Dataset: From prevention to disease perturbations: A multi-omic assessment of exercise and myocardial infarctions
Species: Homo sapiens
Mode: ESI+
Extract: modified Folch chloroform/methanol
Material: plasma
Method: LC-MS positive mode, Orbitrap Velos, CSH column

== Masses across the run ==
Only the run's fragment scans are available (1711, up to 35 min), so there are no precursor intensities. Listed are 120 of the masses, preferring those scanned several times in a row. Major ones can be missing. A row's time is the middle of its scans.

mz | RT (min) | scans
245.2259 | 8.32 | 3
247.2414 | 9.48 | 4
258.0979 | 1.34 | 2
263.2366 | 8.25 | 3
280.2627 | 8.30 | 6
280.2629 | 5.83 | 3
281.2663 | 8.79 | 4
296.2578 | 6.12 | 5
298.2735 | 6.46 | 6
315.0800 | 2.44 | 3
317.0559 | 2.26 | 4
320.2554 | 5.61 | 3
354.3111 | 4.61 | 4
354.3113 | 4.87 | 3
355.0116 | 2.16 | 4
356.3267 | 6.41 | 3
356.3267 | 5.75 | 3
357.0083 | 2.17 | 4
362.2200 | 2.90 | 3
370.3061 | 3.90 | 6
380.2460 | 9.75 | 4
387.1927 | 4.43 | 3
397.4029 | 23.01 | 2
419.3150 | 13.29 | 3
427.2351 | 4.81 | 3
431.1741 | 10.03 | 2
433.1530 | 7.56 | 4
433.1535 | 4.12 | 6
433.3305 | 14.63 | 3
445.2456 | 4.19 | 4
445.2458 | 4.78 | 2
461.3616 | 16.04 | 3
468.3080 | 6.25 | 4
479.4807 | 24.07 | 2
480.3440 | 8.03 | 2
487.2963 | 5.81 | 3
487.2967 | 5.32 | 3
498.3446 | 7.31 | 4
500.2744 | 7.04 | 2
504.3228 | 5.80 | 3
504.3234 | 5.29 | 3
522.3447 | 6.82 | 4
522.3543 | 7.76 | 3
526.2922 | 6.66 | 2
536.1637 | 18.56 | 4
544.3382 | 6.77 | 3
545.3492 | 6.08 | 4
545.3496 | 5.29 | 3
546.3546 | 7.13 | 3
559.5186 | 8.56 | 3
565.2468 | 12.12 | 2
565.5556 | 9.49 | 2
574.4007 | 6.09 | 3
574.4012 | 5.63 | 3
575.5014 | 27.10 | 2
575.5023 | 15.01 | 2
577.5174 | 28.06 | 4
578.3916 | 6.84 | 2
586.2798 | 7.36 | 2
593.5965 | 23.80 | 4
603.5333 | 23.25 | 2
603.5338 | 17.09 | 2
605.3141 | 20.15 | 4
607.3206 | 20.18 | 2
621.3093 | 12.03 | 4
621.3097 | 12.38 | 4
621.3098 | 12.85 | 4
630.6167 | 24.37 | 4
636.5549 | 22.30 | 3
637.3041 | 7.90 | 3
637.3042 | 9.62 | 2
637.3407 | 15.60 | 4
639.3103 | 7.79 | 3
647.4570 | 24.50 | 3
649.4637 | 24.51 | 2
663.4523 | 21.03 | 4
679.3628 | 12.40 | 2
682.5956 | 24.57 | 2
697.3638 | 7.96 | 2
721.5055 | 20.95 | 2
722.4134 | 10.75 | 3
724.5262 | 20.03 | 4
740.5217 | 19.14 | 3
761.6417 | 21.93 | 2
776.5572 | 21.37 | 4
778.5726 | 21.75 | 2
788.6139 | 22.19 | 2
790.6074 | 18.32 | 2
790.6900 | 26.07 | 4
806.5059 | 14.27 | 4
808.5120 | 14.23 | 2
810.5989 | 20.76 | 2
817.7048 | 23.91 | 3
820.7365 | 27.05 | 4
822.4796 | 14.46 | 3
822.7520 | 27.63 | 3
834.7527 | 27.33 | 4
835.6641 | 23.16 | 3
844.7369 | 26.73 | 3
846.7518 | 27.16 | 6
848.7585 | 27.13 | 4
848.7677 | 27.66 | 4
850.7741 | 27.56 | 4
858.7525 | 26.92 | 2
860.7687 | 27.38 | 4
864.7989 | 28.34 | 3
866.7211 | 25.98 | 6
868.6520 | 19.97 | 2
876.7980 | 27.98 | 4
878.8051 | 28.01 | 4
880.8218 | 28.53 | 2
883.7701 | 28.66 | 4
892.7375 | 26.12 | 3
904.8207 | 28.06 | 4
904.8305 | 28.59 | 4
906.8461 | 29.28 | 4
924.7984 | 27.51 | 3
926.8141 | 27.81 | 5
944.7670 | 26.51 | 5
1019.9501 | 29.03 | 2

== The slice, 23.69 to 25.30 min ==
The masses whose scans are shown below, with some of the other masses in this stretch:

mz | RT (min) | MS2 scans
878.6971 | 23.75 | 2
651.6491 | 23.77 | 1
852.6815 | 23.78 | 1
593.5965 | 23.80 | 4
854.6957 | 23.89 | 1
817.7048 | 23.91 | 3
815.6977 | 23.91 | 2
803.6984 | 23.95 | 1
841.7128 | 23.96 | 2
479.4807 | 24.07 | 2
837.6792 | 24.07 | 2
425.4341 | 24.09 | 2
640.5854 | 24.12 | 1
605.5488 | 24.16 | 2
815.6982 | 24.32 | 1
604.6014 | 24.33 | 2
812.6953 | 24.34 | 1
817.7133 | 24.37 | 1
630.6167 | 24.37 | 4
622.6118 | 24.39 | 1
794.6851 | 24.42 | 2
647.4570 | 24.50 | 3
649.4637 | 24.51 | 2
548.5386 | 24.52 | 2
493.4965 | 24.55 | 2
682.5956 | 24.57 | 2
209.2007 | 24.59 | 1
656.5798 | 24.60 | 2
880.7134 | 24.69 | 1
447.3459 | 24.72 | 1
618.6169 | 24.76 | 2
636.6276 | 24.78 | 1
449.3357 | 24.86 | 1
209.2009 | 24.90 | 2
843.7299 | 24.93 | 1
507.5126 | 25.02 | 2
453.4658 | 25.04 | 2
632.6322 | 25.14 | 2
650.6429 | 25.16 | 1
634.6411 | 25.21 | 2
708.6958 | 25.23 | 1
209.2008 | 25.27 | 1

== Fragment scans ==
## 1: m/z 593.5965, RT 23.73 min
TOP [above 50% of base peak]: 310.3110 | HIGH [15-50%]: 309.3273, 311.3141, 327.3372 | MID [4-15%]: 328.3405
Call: [M+H]+ of C38H76N2O2; probably CCCCCCCCCCCCCCCCCC(=O)NCCNC(=O)CCCCCCCCCCCCCCCCC or a near isomer. Class: Fatty Acyls.
Fragment ions: 309.3273: C20H41N2+; 310.3110: C20H40NO+; 327.3372: C20H43N2O+

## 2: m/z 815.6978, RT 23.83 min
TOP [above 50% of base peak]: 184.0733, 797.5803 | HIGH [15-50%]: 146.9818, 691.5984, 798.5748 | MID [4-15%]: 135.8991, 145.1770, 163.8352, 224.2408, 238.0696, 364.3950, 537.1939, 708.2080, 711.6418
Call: Ion formula probably C47H96N2O6P+. This scan alone may not settle the call.
Fragment ions: 184.0733: C5H15NO4P+; 364.3950: C25H50N+; 691.5984: C40H84O6P+

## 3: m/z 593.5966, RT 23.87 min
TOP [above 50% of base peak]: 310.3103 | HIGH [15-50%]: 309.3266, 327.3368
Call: [M+H]+ of C38H76N2O2; probably CCCCCCCCCCCCCCCCCC(=O)NCCNC(=O)CCCCCCCCCCCCCCCCC or a near isomer. Class: Fatty Acyls.
Fragment ions: 309.3266: C20H41N2+; 310.3103: C20H40NO+; 327.3368: C20H43N2O+

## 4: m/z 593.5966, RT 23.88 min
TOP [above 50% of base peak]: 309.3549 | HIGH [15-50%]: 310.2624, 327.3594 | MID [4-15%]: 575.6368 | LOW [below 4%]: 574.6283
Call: Ion formula probably C38H77N2O2+. This scan alone may not settle the call. Some main peaks are unassigned, so the spectrum may be mixed.

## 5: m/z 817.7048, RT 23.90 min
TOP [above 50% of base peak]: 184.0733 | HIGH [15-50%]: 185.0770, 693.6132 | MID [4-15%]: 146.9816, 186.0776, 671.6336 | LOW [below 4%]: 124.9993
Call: Ion formula probably C47H96N2O6P+. What was isolated is the M+2 isotope of that ion.

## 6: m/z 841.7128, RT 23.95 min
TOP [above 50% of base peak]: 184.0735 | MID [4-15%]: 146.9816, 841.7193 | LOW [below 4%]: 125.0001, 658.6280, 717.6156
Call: Probably SM 44:2;O2, C49H97N2O6P, as [M+H]+. This scan alone may not settle the call.
Fragment ions: 184.0735: C5H15NO4P+; 841.7193: precursor

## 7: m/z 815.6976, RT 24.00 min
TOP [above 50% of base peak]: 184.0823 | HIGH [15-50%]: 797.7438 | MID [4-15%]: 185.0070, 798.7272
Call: Ion formula probably C47H96N2O6P+. This scan alone may not settle the call.

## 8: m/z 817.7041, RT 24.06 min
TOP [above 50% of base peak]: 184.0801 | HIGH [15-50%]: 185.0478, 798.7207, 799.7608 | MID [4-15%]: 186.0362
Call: Ion formula probably C47H96N2O6P+. What was isolated is the M+2 isotope of that ion.

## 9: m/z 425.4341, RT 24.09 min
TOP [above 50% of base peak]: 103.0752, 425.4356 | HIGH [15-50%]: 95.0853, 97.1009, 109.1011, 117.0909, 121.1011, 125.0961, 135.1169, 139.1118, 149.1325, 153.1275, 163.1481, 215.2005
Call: Ion formula C28H57O2+; adduct and structure open.
Fragment ions: 95.0853: C7H11+; 97.1009: C7H13+; 103.0752: C5H11O2+; 109.1011: C8H13+; 117.0909: C6H13O2+; 121.1011: C9H13+; 125.0961: C8H13O+; 135.1169: C10H15+; 139.1118: C9H15O+; 149.1325: C11H17+; 153.1275: C10H17O+; 163.1481: C12H19+; 215.2005: C13H27O2+; 425.4356: precursor

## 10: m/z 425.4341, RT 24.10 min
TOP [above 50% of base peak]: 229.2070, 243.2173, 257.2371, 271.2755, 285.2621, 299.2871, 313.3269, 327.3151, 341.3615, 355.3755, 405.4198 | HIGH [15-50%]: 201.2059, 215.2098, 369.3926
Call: Ion formula probably C28H57O2+. Some main peaks are unassigned, so the spectrum may be mixed.

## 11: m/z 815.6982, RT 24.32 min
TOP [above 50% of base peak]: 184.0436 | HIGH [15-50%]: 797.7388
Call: Ion formula C47H96N2O6P+; adduct and structure open.

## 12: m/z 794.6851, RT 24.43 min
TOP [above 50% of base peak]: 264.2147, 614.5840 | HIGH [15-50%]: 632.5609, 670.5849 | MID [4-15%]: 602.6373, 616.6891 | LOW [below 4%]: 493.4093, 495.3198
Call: Likely formula C48H93NO8 ([M+H-H2O]+, ion C48H92NO7+). Class: Sphingolipids. This scan alone may not settle the call.
Fragment ions: 632.5609: C40H74NO4+

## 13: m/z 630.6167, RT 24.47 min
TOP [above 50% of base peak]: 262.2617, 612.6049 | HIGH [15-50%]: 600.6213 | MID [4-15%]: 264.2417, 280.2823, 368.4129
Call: Ion formula probably C42H80NO2+. This scan alone may not settle the call.

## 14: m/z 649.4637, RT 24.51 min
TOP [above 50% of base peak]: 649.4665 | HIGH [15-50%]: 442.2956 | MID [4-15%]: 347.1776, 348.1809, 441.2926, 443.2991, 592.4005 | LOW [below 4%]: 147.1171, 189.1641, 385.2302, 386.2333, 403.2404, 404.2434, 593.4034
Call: Ion formula probably C42H64O3P+. What was isolated is the M+2 isotope of that ion.

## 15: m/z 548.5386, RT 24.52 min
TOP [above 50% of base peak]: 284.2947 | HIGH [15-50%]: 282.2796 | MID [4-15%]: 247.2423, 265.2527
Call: Ion formula C36H70NO2+; adduct and structure open. Class: Fatty Acyls.
Fragment ions: 247.2423: C18H31+; 265.2527: C18H33O+; 282.2796: C18H36NO+; 284.2947: C18H38NO+

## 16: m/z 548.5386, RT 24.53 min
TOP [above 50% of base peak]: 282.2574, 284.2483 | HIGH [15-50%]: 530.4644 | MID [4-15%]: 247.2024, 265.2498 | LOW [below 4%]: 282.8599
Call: Ion formula probably C36H70NO2+. This scan alone may not settle the call.

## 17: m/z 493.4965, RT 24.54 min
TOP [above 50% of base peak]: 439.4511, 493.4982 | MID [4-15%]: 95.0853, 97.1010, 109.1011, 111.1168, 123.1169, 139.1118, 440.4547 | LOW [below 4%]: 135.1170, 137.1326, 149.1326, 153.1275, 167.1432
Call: Ion formula probably C33H65O2+. This scan alone may not settle the call.
Fragment ions: 95.0853: C7H11+; 97.1010: C7H13+; 109.1011: C8H13+; 111.1168: C8H15+; 123.1169: C9H15+; 135.1170: C10H15+; 137.1326: C10H17+; 139.1118: C9H15O+; 149.1326: C11H17+; 153.1275: C10H17O+; 167.1432: C11H19O+; 439.4511: C29H59O2+ loss of C4H6; 493.4982: precursor

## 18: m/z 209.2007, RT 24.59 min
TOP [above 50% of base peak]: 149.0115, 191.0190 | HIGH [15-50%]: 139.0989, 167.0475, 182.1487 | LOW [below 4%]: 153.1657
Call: Ion formula C13H25N2+; adduct and structure open. This scan alone may not settle the call. Some main peaks are unassigned, so the spectrum may be mixed.

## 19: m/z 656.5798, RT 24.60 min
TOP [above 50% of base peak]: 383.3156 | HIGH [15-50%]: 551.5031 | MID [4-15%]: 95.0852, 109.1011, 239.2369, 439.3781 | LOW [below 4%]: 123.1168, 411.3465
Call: Likely formula C39H74O6 ([M+NH4]+, ion C39H78NO6+). Class: Glycerolipids.
Fragment ions: 95.0852: C7H11+; 109.1011: C8H13+; 239.2369: C16H31O+; 383.3156: C23H43O4+; 439.3781: C27H51O4+; 551.5031: C35H67O4+

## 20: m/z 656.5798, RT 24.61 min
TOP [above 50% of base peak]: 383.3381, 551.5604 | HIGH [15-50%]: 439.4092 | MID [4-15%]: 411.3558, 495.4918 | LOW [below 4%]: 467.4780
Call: Ion formula C39H78NO6+; adduct and structure open. Class: Glycerolipids. This scan alone may not settle the call.
Fragment ions: 495.4918: C36H63+

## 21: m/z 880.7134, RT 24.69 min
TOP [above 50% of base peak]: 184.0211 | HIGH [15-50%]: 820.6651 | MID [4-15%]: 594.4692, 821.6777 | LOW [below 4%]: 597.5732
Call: Ion formula probably C52H99NO7P+. This scan alone may not settle the call.

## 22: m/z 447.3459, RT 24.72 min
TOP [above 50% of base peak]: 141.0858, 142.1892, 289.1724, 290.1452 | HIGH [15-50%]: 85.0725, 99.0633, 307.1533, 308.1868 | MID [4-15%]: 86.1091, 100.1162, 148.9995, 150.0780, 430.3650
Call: Ion formula probably C28H47O4+. Some main peaks are unassigned, so the spectrum may be mixed.

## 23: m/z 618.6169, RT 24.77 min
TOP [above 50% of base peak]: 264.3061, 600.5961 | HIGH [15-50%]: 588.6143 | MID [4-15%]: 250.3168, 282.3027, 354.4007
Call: Ion formula C41H80NO2+; adduct and structure open. This scan alone may not settle the call. Some main peaks are unassigned, so the spectrum may be mixed.

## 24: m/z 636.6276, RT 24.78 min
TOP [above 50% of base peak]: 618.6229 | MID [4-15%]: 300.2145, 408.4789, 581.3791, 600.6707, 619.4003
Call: Ion formula probably C41H82NO3+.

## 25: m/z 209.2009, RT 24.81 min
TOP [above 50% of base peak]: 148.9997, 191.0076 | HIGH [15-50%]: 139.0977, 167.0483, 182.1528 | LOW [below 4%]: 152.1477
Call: Ion formula C13H25N2+; adduct and structure open. This scan alone may not settle the call. Some main peaks are unassigned, so the spectrum may be mixed.

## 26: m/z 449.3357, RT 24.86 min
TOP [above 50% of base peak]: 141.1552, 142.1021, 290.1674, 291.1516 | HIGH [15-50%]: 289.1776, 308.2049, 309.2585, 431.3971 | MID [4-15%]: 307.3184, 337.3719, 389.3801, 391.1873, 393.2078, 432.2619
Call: Ion formula probably C26H45N2O4+. This scan alone may not settle the call. Some main peaks are unassigned, so the spectrum may be mixed.

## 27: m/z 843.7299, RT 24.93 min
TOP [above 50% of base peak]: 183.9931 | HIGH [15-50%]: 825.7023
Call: Ion formula probably C49H100N2O6P+. This scan alone may not settle the call.

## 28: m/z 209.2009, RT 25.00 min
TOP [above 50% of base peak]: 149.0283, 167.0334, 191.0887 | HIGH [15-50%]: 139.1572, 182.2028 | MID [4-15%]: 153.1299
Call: Ion formula C13H25N2+; adduct and structure open. This scan alone may not settle the call. Some main peaks are unassigned, so the spectrum may be mixed.

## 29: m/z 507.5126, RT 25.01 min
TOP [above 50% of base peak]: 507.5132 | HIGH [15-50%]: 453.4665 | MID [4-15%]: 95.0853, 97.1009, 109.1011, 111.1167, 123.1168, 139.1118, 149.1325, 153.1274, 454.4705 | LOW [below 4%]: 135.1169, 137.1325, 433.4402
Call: Ion formula probably C34H67O2+.
Fragment ions: 95.0853: C7H11+; 97.1009: C7H13+; 109.1011: C8H13+; 111.1167: C8H15+; 123.1168: C9H15+; 135.1169: C10H15+; 137.1325: C10H17+; 139.1118: C9H15O+; 149.1325: C11H17+; 153.1274: C10H17O+; 433.4402: C30H57O+ loss of C4H10O; 453.4665: C30H61O2+ loss of C4H6; 507.5132: precursor

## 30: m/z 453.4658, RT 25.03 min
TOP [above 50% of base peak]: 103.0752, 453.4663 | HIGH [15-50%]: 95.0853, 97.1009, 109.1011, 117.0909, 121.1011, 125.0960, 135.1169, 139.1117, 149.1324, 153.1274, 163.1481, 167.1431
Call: Ion formula probably C30H61O2+. Class: Fatty Acyls.
Fragment ions: 95.0853: C7H11+; 97.1009: C7H13+; 103.0752: C5H11O2+; 109.1011: C8H13+; 117.0909: C6H13O2+; 121.1011: C9H13+; 125.0960: C8H13O+; 135.1169: C10H15+; 139.1117: C9H15O+; 149.1324: C11H17+; 153.1274: C10H17O+; 163.1481: C12H19+; 167.1431: C11H19O+; 453.4663: precursor

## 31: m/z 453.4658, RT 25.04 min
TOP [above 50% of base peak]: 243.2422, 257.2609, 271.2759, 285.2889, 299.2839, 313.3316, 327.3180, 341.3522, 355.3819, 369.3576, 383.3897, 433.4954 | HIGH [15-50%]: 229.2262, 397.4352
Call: Ion formula probably C30H61O2+. Some main peaks are unassigned, so the spectrum may be mixed.

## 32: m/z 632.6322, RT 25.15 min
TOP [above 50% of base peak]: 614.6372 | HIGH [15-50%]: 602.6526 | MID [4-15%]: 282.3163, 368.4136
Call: Ion formula probably C42H82NO2+. This scan alone may not settle the call. Some main peaks are unassigned, so the spectrum may be mixed.

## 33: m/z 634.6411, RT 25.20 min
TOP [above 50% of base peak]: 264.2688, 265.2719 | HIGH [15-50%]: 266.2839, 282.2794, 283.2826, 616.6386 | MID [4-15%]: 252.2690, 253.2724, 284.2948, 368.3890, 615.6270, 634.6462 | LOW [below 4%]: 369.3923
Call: Reads as inorganic or metal-containing ion. This scan alone may not settle the call.

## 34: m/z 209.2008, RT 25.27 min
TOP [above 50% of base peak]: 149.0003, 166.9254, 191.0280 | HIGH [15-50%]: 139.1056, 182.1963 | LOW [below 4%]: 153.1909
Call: Ion formula C13H25N2+; adduct and structure open. This scan alone may not settle the call. Some main peaks are unassigned, so the spectrum may be mixed.

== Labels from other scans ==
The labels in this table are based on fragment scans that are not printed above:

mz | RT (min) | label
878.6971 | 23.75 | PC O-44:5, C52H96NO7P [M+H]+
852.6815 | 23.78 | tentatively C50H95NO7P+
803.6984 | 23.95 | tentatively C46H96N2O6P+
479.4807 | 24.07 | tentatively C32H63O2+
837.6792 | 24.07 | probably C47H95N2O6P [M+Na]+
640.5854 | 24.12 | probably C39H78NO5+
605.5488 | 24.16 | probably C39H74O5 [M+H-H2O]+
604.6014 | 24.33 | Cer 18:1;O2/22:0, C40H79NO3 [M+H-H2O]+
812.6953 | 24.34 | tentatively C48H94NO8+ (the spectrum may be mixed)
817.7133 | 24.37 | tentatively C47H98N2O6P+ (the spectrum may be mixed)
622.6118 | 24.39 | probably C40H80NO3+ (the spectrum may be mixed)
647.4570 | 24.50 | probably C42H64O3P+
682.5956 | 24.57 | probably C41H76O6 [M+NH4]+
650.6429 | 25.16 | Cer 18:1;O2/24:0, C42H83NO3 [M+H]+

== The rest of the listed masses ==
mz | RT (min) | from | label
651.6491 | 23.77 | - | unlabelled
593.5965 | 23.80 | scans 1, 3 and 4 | likely CCCCCCCCCCCCCCCCCC(=O)NCCNC(=O)CCCCCCCCCCCCCCCCC or an isomer, C38H76N2O2 [M+H]+, usually a lab contaminant
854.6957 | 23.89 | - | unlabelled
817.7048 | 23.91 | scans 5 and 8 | perhaps an isotope peak of C47H96N2O6P+
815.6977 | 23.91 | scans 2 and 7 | tentatively C47H96N2O6P+
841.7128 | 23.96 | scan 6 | likely SM 44:2;O2, C49H97N2O6P [M+H]+
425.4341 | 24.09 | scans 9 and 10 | C28H57O2+
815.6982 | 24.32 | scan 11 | C47H96N2O6P+
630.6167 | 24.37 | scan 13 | tentatively C42H80NO2+
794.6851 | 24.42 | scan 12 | probably C48H93NO8 [M+H-H2O]+
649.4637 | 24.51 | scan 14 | perhaps an isotope peak of C42H64O3P+
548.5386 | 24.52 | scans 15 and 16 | C36H70NO2+
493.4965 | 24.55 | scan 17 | tentatively C33H65O2+
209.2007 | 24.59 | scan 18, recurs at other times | probably C13H25N2+ (the spectrum may be mixed) (perhaps background, or a peak's tail)
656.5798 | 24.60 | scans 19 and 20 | probably C39H74O6 [M+NH4]+
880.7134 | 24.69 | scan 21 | tentatively C52H99NO7P+
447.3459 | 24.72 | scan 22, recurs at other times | tentatively C28H47O4+ (the spectrum may be mixed) (perhaps background, or a peak's tail)
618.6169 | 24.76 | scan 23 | probably C41H80NO2+ (the spectrum may be mixed)
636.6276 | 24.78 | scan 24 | tentatively C41H82NO3+
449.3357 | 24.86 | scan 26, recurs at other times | tentatively C26H45N2O4+ (the spectrum may be mixed) (perhaps background, or a peak's tail)
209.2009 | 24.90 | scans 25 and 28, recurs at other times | probably C13H25N2+ (the spectrum may be mixed) (perhaps background, or a peak's tail)
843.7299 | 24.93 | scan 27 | tentatively C49H100N2O6P+
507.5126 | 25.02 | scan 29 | tentatively C34H67O2+
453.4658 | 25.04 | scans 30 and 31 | tentatively C30H61O2+
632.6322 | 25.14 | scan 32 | tentatively C42H82NO2+ (the spectrum may be mixed)
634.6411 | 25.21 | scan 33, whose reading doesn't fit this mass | unlabelled
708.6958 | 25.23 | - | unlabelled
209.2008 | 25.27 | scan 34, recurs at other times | probably C13H25N2+ (the spectrum may be mixed) (perhaps background, or a peak's tail)